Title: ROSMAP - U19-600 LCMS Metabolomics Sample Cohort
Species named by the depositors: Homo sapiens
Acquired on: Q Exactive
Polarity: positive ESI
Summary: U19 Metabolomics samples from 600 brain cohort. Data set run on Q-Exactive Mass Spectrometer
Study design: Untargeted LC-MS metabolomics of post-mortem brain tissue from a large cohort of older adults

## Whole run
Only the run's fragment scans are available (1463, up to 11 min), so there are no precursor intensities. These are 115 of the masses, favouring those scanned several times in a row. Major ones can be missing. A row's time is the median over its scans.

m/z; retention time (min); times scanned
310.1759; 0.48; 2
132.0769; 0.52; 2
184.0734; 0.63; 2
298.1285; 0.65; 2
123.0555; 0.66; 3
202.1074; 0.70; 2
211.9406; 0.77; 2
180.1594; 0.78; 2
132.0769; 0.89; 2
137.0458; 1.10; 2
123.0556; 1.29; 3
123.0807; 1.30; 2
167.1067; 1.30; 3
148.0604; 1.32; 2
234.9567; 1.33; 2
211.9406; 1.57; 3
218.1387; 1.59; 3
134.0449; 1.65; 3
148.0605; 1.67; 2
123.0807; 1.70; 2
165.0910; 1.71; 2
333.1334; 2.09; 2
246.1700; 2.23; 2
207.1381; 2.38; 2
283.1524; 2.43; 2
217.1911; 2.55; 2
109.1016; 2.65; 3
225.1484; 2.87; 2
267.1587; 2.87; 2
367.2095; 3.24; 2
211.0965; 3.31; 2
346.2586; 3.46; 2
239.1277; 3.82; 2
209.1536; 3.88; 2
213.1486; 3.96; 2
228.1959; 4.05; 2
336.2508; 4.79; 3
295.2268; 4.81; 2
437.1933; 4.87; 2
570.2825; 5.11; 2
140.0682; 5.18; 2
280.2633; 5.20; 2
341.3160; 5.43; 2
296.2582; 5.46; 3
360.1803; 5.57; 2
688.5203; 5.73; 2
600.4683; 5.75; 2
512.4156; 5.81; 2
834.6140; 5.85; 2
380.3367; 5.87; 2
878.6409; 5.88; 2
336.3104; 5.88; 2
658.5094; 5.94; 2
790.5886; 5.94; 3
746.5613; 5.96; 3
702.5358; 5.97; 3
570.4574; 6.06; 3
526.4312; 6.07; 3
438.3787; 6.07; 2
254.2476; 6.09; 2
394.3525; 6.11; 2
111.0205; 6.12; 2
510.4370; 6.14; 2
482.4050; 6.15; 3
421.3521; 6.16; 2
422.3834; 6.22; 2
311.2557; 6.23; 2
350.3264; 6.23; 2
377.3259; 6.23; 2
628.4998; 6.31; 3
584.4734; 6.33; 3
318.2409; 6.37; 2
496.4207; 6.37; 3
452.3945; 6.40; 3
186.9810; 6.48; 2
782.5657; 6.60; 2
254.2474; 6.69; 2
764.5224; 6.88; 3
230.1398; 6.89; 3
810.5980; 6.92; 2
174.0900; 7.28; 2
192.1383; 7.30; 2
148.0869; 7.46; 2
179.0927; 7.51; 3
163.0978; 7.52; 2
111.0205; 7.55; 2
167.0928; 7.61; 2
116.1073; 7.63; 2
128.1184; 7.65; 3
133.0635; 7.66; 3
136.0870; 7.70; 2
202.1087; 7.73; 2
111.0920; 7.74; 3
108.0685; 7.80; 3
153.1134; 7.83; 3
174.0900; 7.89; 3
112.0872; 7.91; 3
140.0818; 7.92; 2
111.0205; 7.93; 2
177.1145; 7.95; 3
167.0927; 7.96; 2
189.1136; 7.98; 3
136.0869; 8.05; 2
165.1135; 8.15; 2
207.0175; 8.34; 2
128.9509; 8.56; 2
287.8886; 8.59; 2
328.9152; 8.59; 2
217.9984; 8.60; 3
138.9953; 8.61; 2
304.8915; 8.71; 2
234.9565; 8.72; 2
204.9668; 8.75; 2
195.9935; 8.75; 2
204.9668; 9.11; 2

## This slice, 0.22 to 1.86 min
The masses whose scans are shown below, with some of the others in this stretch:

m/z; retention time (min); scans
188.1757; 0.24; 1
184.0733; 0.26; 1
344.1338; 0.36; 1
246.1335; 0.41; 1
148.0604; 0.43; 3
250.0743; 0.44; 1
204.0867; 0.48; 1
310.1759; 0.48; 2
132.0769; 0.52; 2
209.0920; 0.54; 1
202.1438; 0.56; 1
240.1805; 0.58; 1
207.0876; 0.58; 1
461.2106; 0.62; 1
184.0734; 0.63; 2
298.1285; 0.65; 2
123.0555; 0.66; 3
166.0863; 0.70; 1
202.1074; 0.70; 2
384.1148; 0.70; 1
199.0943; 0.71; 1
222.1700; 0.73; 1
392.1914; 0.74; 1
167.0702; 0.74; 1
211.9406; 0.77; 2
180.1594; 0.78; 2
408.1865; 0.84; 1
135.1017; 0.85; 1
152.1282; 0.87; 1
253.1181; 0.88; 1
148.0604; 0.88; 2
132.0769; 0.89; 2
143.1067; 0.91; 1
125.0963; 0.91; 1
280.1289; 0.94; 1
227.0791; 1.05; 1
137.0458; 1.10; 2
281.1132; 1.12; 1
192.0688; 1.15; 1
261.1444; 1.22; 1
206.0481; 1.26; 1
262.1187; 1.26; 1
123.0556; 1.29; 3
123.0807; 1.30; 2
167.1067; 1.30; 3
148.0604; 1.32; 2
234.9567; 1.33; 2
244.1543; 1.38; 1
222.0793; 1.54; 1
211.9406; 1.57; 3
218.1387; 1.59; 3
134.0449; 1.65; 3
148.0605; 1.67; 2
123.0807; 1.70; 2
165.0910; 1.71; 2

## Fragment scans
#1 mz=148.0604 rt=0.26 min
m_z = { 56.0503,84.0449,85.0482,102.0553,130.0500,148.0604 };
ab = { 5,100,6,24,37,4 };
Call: C5H9NO4, seen as [M+H]+. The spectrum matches glutamic acid, NC(CCC(=O)O)C(=O)O (MSI level 2).
Peak formulas, by exact mass: 148.0604 = C5H10NO4+ precursor; 130.0500 = C5H8NO3+; 102.0553 = C4H8NO2+; 84.0449 = C4H6NO+; 56.0503 = C3H6N+

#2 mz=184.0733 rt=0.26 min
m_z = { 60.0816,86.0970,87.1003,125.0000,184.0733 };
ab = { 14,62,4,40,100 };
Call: [M]+ of Phosphocholine (C5H15NO4P); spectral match. C[N+](C)(C)CCOP(=O)(O)O.
Peak formulas, by exact mass: 184.0733 = C5H15NO4P+ precursor; 125.0000 = C2H6O4P+; 86.0970 = C5H12N+; 60.0816 = C3H10N+ protonated trimethylamine

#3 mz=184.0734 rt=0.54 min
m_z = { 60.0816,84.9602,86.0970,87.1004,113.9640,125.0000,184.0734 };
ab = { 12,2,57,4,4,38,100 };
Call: [M]+ of Phosphocholine (C5H15NO4P); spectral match. O=P(O)(O)OCC[N+](C)(C)C Stereochemistry is not determined.
Peak formulas, by exact mass: 184.0734 = C5H15NO4P+ precursor; 125.0000 = C2H6O4P+; 86.0970 = C5H12N+; 60.0816 = C3H10N+ protonated trimethylamine

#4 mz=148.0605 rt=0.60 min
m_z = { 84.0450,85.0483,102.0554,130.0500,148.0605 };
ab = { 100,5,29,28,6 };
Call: glutamic acid, C5H9NO4, [M+H]+, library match (level 2). SMILES NC(CCC(=O)O)C(=O)O.
Peak formulas, by exact mass: 148.0605 = C5H10NO4+ precursor; 130.0500 = C5H8NO3+; 102.0554 = C4H8NO2+; 84.0450 = C4H6NO+

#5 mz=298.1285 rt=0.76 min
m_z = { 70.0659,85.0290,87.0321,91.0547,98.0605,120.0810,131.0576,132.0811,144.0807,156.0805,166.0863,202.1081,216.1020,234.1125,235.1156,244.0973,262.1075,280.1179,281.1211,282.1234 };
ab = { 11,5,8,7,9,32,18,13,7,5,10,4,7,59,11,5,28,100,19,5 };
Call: C14H20NO6+; most likely C14H19NO6 as [M+H]+. No structure assigned.
Candidates for C14H19NO6 [M+H]+, with the chance of each: 0.24 O=C(O)C(Cc1ccccc1)NCC1(O)OCC(O)C1O; 0.19 O=C(O)C(Cc1ccccc1)NCC(=O)C(O)C(O)CO; 0.57 none of these
Peak formulas, by exact mass: 280.1179 = C14H18NO5+; 262.1075 = C14H16NO4+; 244.0973 = C14H14NO3+; 234.1125 = C13H16NO3+; 216.1020 = C13H14NO2+; 202.1081 = C9H16NO4+; 166.0863 = C9H12NO2+; 156.0805 = C11H10N+; 144.0807 = C10H10N+; 132.0811 = C9H10N+; 120.0810 = C8H10N+; 98.0605 = C5H8NO+; 91.0547 = C7H7+; 85.0290 = C4H5O2+; 70.0659 = C4H8N+

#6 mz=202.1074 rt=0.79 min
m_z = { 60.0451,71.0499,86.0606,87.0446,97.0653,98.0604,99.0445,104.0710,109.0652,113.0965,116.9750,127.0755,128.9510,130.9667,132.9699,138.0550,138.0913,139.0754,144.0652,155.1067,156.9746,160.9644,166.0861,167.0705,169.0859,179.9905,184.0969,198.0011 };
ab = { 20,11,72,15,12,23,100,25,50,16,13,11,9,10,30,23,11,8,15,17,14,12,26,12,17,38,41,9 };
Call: Ion formula C9H16NO4+; adduct and structure open.
Peak formulas, by exact mass: 184.0969 = C9H14NO3+; 167.0705 = C9H11O3+; 166.0861 = C9H12NO2+; 144.0652 = C6H10NO3+; 139.0754 = C8H11O2+; 138.0913 = C8H12NO+; 138.0550 = C7H8NO2+; 127.0755 = C7H11O2+; 113.0965 = C7H13O+; 109.0652 = C7H9O+; 104.0710 = C4H10NO2+; 99.0445 = C5H7O2+; 98.0604 = C5H8NO+; 97.0653 = C6H9O+; 87.0446 = C4H7O2+; 86.0606 = C4H8NO+; 71.0499 = C4H7O+; 60.0451 = C2H6NO+

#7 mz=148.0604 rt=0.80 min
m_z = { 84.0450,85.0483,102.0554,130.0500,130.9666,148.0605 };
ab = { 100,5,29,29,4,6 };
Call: C5H9NO4, seen as [M+H]+. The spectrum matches glutamic acid, NC(CCC(=O)O)C(=O)O (MSI level 2). Class: Organic acids and derivatives / Carboxylic acids and derivatives.
Peak formulas, by exact mass: 148.0605 = C5H10NO4+ precursor; 130.0500 = C5H8NO3+; 102.0554 = C4H8NO2+; 84.0450 = C4H6NO+

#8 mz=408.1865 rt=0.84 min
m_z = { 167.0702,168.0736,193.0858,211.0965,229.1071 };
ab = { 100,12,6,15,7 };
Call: [M+NH4]+ of C17H26O10; a weak lead is COc1cc(CC(O)CO)cc(OC)c1OC1OC(CO)C(O)C(O)C1O or something close to it.
Peak formulas, by exact mass: 229.1071 = C11H17O5+; 211.0965 = C11H15O4+; 193.0858 = C11H13O3+; 167.0702 = C9H11O3+

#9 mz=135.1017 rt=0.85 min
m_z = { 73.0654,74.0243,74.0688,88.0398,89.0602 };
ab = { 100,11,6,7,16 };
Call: Likely 2-(2-Ethoxyethoxy)ethanol, CCOCCOCCO (C6H14O3, [M+H]+). Class: Organooxygen compounds.
Candidates for C6H14O3 [M+H]+, with the chance of each: 0.80 2-(2-Ethoxyethoxy)ethanol, CCOCCOCCO; 0.20 none of these
Peak formulas, by exact mass: 89.0602 = C4H9O2+; 73.0654 = C4H9O+

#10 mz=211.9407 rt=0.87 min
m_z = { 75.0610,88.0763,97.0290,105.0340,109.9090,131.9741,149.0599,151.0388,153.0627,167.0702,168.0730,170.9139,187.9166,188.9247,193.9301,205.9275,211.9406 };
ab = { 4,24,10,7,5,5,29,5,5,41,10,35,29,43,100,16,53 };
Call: Likely inorganic or metal-containing ion.

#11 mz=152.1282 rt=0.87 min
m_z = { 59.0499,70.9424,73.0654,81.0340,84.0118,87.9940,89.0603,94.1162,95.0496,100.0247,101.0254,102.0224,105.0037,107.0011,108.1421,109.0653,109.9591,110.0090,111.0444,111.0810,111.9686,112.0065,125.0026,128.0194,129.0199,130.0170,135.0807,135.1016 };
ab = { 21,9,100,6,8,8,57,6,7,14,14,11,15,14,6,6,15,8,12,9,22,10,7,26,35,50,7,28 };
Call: Elutes with scan 9, and the two masses fit one molecule, C6H14O3, as [M+H]+ there and [M+NH4]+ here. That would make the ion C6H18NO3+.

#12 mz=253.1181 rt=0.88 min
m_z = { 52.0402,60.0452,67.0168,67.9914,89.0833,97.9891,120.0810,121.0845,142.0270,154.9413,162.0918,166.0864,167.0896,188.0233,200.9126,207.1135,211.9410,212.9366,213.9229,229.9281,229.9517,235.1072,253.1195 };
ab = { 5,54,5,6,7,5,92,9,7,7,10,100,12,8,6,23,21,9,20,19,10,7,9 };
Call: [M+H]+ of C12H16N2O4; probably Ser-phe, NC(CO)C(=O)NC(Cc1ccccc1)C(=O)O or a near isomer. Class: Carboxylic acids and derivatives.
Peak formulas, by exact mass: 253.1195 = C12H17N2O4+ precursor; 235.1072 = C12H15N2O3+; 207.1135 = C11H15N2O2+; 166.0864 = C9H12NO2+; 162.0918 = C10H12NO+; 120.0810 = C8H10N+; 60.0452 = C2H6NO+

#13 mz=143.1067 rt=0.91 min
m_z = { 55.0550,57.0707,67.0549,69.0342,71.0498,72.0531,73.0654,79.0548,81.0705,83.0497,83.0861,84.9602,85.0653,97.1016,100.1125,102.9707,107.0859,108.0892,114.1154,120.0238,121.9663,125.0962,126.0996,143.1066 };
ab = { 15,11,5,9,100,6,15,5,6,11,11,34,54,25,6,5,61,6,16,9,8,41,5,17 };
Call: C8H15O2+; most likely C8H14O2 as [M+H]+. No structure assigned.
Peak formulas, by exact mass: 143.1066 = C8H15O2+ precursor; 125.0962 = C8H13O+; 107.0859 = C8H11+; 97.1016 = C7H13+; 85.0653 = C5H9O+; 83.0861 = C6H11+; 83.0497 = C5H7O+; 81.0705 = C6H9+; 79.0548 = C6H7+; 73.0654 = C4H9O+; 71.0498 = C4H7O+; 69.0342 = C4H5O+; 67.0549 = C5H7+; 57.0707 = C4H9+; 55.0550 = C4H7+

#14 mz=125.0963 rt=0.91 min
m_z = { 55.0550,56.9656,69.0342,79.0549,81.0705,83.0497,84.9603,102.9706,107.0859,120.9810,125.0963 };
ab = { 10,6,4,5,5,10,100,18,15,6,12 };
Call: Comes out with scan 13, and together they fit one molecule, C8H14O2, as [M+H]+ there and [M+H-H2O]+ here. That would make the ion C8H13O+.

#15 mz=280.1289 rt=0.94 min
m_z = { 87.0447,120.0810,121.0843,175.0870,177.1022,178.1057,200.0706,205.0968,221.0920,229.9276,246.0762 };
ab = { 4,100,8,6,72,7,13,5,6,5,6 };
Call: [M+H]+ of C13H17N3O4; a weak lead is asparaginyl-phenylalanine, NC(=O)CC(N)C(=O)NC(Cc1ccccc1)C(=O)O or something close to it. Class: Carboxylic acids and derivatives.
Peak formulas, by exact mass: 221.0920 = C11H13N2O3+; 205.0968 = C11H13N2O2+; 200.0706 = C12H10NO2+; 177.1022 = C10H13N2O+; 175.0870 = C10H11N2O+; 120.0810 = C8H10N+; 87.0447 = C4H7O2+

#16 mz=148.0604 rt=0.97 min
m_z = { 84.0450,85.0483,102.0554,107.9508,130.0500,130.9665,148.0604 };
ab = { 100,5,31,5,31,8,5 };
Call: C5H9NO4, seen as [M+H]+. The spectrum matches glutamic acid, NC(CCC(=O)O)C(=O)O (MSI level 2). Isomers are not excluded.
Peak formulas, by exact mass: 148.0604 = C5H10NO4+ precursor; 130.0500 = C5H8NO3+; 102.0554 = C4H8NO2+; 84.0450 = C4H6NO+

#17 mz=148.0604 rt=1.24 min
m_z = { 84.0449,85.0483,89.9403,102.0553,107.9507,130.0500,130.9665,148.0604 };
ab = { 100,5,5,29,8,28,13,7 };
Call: [M+H]+ of glutamic acid (C5H9NO4); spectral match. NC(CCC(=O)O)C(=O)O Regioisomers cannot be ruled out by MS2. Belongs to Organic acids and derivatives > Carboxylic acids and derivatives.
Peak formulas, by exact mass: 148.0604 = C5H10NO4+ precursor; 130.0500 = C5H8NO3+; 102.0553 = C4H8NO2+; 84.0449 = C4H6NO+

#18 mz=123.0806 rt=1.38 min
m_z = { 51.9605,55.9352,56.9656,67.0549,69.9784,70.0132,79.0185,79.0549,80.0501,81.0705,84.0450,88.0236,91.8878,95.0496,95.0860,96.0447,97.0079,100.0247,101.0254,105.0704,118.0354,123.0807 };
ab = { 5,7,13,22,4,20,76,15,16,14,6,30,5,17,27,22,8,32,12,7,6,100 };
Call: C8H11O+; most likely C8H10O as [M+H]+. No structure assigned.
Peak formulas, by exact mass: 123.0807 = C8H11O+ precursor; 105.0704 = C8H9+; 95.0860 = C7H11+; 95.0496 = C6H7O+; 81.0705 = C6H9+; 79.0549 = C6H7+; 79.0185 = C5H3O+; 67.0549 = C5H7+

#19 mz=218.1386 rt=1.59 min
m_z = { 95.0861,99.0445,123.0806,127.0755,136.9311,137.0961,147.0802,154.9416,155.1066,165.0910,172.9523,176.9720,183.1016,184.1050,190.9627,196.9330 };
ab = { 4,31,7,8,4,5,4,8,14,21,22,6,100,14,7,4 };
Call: C10H20NO4+; most likely C10H16O4 as [M+NH4]+. No structure assigned.
Candidates for C10H16O4 [M+NH4]+, with the chance of each: 0.17 6,9-dioxo-decanoic acid, CC(=O)CCC(=O)CCCCC(=O)O; 0.83 none of these
Peak formulas, by exact mass: 183.1016 = C10H15O3+; 165.0910 = C10H13O2+; 155.1066 = C9H15O2+; 147.0802 = C10H11O+; 137.0961 = C9H13O+; 127.0755 = C7H11O2+; 123.0806 = C8H11O+; 99.0445 = C5H7O2+; 95.0861 = C7H11+

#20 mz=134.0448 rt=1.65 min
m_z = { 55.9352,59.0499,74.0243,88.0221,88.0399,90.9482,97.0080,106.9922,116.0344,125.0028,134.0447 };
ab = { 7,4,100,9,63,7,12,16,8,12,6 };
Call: [M+H]+ of C4H7NO4: Aspartic acid, NC(CC(=O)O)C(=O)O.
Candidates for C4H7NO4 [M+H]+, with the chance of each: 0.95 Aspartic acid, NC(CC(=O)O)C(=O)O; 0.05 none of these
Peak formulas, by exact mass: 134.0447 = C4H8NO4+ precursor; 116.0344 = C4H6NO3+; 88.0399 = C3H6NO2+; 74.0243 = C2H4NO2+; 59.0499 = C3H7O+

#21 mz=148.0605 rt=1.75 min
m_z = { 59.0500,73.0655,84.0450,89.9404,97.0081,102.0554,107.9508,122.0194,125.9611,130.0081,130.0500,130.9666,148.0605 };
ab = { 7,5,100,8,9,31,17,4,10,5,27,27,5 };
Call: [M+H]+ of C5H9NO4: glutamic acid, NC(CCC(=O)O)C(=O)O. Class: Carboxylic acids and derivatives.
Candidates for C5H9NO4 [M+H]+, with the chance of each: 0.94 glutamic acid, NC(CCC(=O)O)C(=O)O; 0.06 none of these
Peak formulas, by exact mass: 148.0605 = C5H10NO4+ precursor; 130.0500 = C5H8NO3+; 102.0554 = C4H8NO2+; 84.0450 = C4H6NO+; 73.0655 = C4H9O+; 59.0500 = C3H7O+

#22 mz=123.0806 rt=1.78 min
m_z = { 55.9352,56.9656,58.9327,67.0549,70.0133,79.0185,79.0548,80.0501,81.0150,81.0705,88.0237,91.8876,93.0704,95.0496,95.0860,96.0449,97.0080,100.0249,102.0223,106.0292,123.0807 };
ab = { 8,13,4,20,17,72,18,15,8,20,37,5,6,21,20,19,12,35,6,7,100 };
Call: C8H11O+; most likely C8H10O as [M+H]+. No structure assigned.
Peak formulas, by exact mass: 123.0807 = C8H11O+ precursor; 95.0860 = C7H11+; 95.0496 = C6H7O+; 93.0704 = C7H9+; 81.0705 = C6H9+; 79.0548 = C6H7+; 79.0185 = C5H3O+; 67.0549 = C5H7+

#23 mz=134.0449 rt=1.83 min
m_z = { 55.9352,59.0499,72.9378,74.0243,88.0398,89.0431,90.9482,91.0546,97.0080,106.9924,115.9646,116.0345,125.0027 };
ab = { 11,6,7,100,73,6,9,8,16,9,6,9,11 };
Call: [M+H]+ of C4H7NO4: Aspartic acid, NC(CC(=O)O)C(=O)O. Class: Carboxylic acids and derivatives.
Candidates for C4H7NO4 [M+H]+, with the chance of each: 0.96 Aspartic acid, NC(CC(=O)O)C(=O)O; 0.04 none of these
Peak formulas, by exact mass: 116.0345 = C4H6NO3+; 88.0398 = C3H6NO2+; 74.0243 = C2H4NO2+; 59.0499 = C3H7O+

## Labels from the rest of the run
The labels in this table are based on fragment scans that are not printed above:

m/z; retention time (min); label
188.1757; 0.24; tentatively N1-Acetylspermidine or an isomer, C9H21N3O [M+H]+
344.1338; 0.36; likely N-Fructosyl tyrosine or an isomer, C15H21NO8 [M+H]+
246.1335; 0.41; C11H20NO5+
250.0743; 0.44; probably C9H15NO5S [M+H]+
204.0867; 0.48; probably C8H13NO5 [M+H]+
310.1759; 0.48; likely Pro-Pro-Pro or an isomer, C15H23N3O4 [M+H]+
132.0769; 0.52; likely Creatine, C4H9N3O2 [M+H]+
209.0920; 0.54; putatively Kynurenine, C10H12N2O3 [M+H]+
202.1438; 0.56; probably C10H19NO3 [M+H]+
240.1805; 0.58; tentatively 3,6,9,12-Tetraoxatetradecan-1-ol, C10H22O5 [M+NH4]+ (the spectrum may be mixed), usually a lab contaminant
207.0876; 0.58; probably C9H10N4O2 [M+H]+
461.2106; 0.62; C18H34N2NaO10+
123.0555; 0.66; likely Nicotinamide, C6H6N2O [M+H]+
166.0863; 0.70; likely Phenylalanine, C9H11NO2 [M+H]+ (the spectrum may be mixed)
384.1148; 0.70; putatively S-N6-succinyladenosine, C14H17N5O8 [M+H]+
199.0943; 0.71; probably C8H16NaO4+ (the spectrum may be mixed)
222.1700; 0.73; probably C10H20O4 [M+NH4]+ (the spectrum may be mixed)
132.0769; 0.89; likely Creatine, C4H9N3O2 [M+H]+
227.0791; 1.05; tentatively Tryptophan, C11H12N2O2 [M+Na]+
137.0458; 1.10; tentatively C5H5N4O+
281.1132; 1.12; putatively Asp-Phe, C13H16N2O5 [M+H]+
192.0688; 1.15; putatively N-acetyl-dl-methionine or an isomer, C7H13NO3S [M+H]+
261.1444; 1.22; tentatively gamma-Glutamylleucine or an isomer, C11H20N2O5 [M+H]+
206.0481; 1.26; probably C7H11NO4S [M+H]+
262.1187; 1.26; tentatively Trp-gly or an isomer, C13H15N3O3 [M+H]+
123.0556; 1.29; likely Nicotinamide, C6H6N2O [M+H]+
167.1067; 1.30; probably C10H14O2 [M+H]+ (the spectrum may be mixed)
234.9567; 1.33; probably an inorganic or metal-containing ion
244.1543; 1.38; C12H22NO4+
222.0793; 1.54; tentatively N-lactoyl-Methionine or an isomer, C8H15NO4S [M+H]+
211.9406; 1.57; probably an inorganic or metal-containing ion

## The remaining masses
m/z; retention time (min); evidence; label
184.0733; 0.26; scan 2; putatively Phosphocholine, C5H15NO4P [M]+
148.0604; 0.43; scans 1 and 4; putatively glutamic acid, C5H9NO4 [M+H]+
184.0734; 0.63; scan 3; putatively Phosphocholine, C5H15NO4P [M]+
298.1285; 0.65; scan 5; probably C14H19NO6 [M+H]+
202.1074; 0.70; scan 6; C9H16NO4+
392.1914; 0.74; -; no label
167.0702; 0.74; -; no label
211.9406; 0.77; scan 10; probably an inorganic or metal-containing ion
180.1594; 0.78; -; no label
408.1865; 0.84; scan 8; tentatively COc1cc(CC(O)CO)cc(OC)c1OC1OC(CO)C(O)C(O)C1O or an isomer, C17H26O10 [M+NH4]+
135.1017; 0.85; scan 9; likely 2-(2-Ethoxyethoxy)ethanol, C6H14O3 [M+H]+, usually a lab contaminant
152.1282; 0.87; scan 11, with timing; probably [M+NH4]+ of the molecule that gives 135.1017 (likely 2-(2-Ethoxyethoxy)ethanol), usually a lab contaminant
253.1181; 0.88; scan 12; likely Ser-phe or an isomer, C12H16N2O4 [M+H]+
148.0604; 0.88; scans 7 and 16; putatively glutamic acid, C5H9NO4 [M+H]+
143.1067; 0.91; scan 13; probably C8H14O2 [M+H]+
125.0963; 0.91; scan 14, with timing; probably [M+H-H2O]+ of the molecule that gives 143.1067 (C8H14O2)
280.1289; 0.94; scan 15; tentatively asparaginyl-phenylalanine or an isomer, C13H17N3O4 [M+H]+
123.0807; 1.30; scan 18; probably C8H10O [M+H]+
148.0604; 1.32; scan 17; putatively glutamic acid, C5H9NO4 [M+H]+
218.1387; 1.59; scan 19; probably C10H16O4 [M+NH4]+
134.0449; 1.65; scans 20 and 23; Aspartic acid, C4H7NO4 [M+H]+
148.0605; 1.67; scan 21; glutamic acid, C5H9NO4 [M+H]+
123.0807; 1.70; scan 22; probably C8H10O [M+H]+
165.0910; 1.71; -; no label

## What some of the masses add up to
- At 0.85 min, 2 masses probably come from one molecule, likely 2-(2-Ethoxyethoxy)ethanol (C6H14O3), usually a lab contaminant: 135.1017 [M+H]+ and 152.1282 [M+NH4]+.
- At 0.91 min, 2 masses probably come from one molecule, C8H14O2: 143.1067 [M+H]+ and 125.0963 [M+H-H2O]+.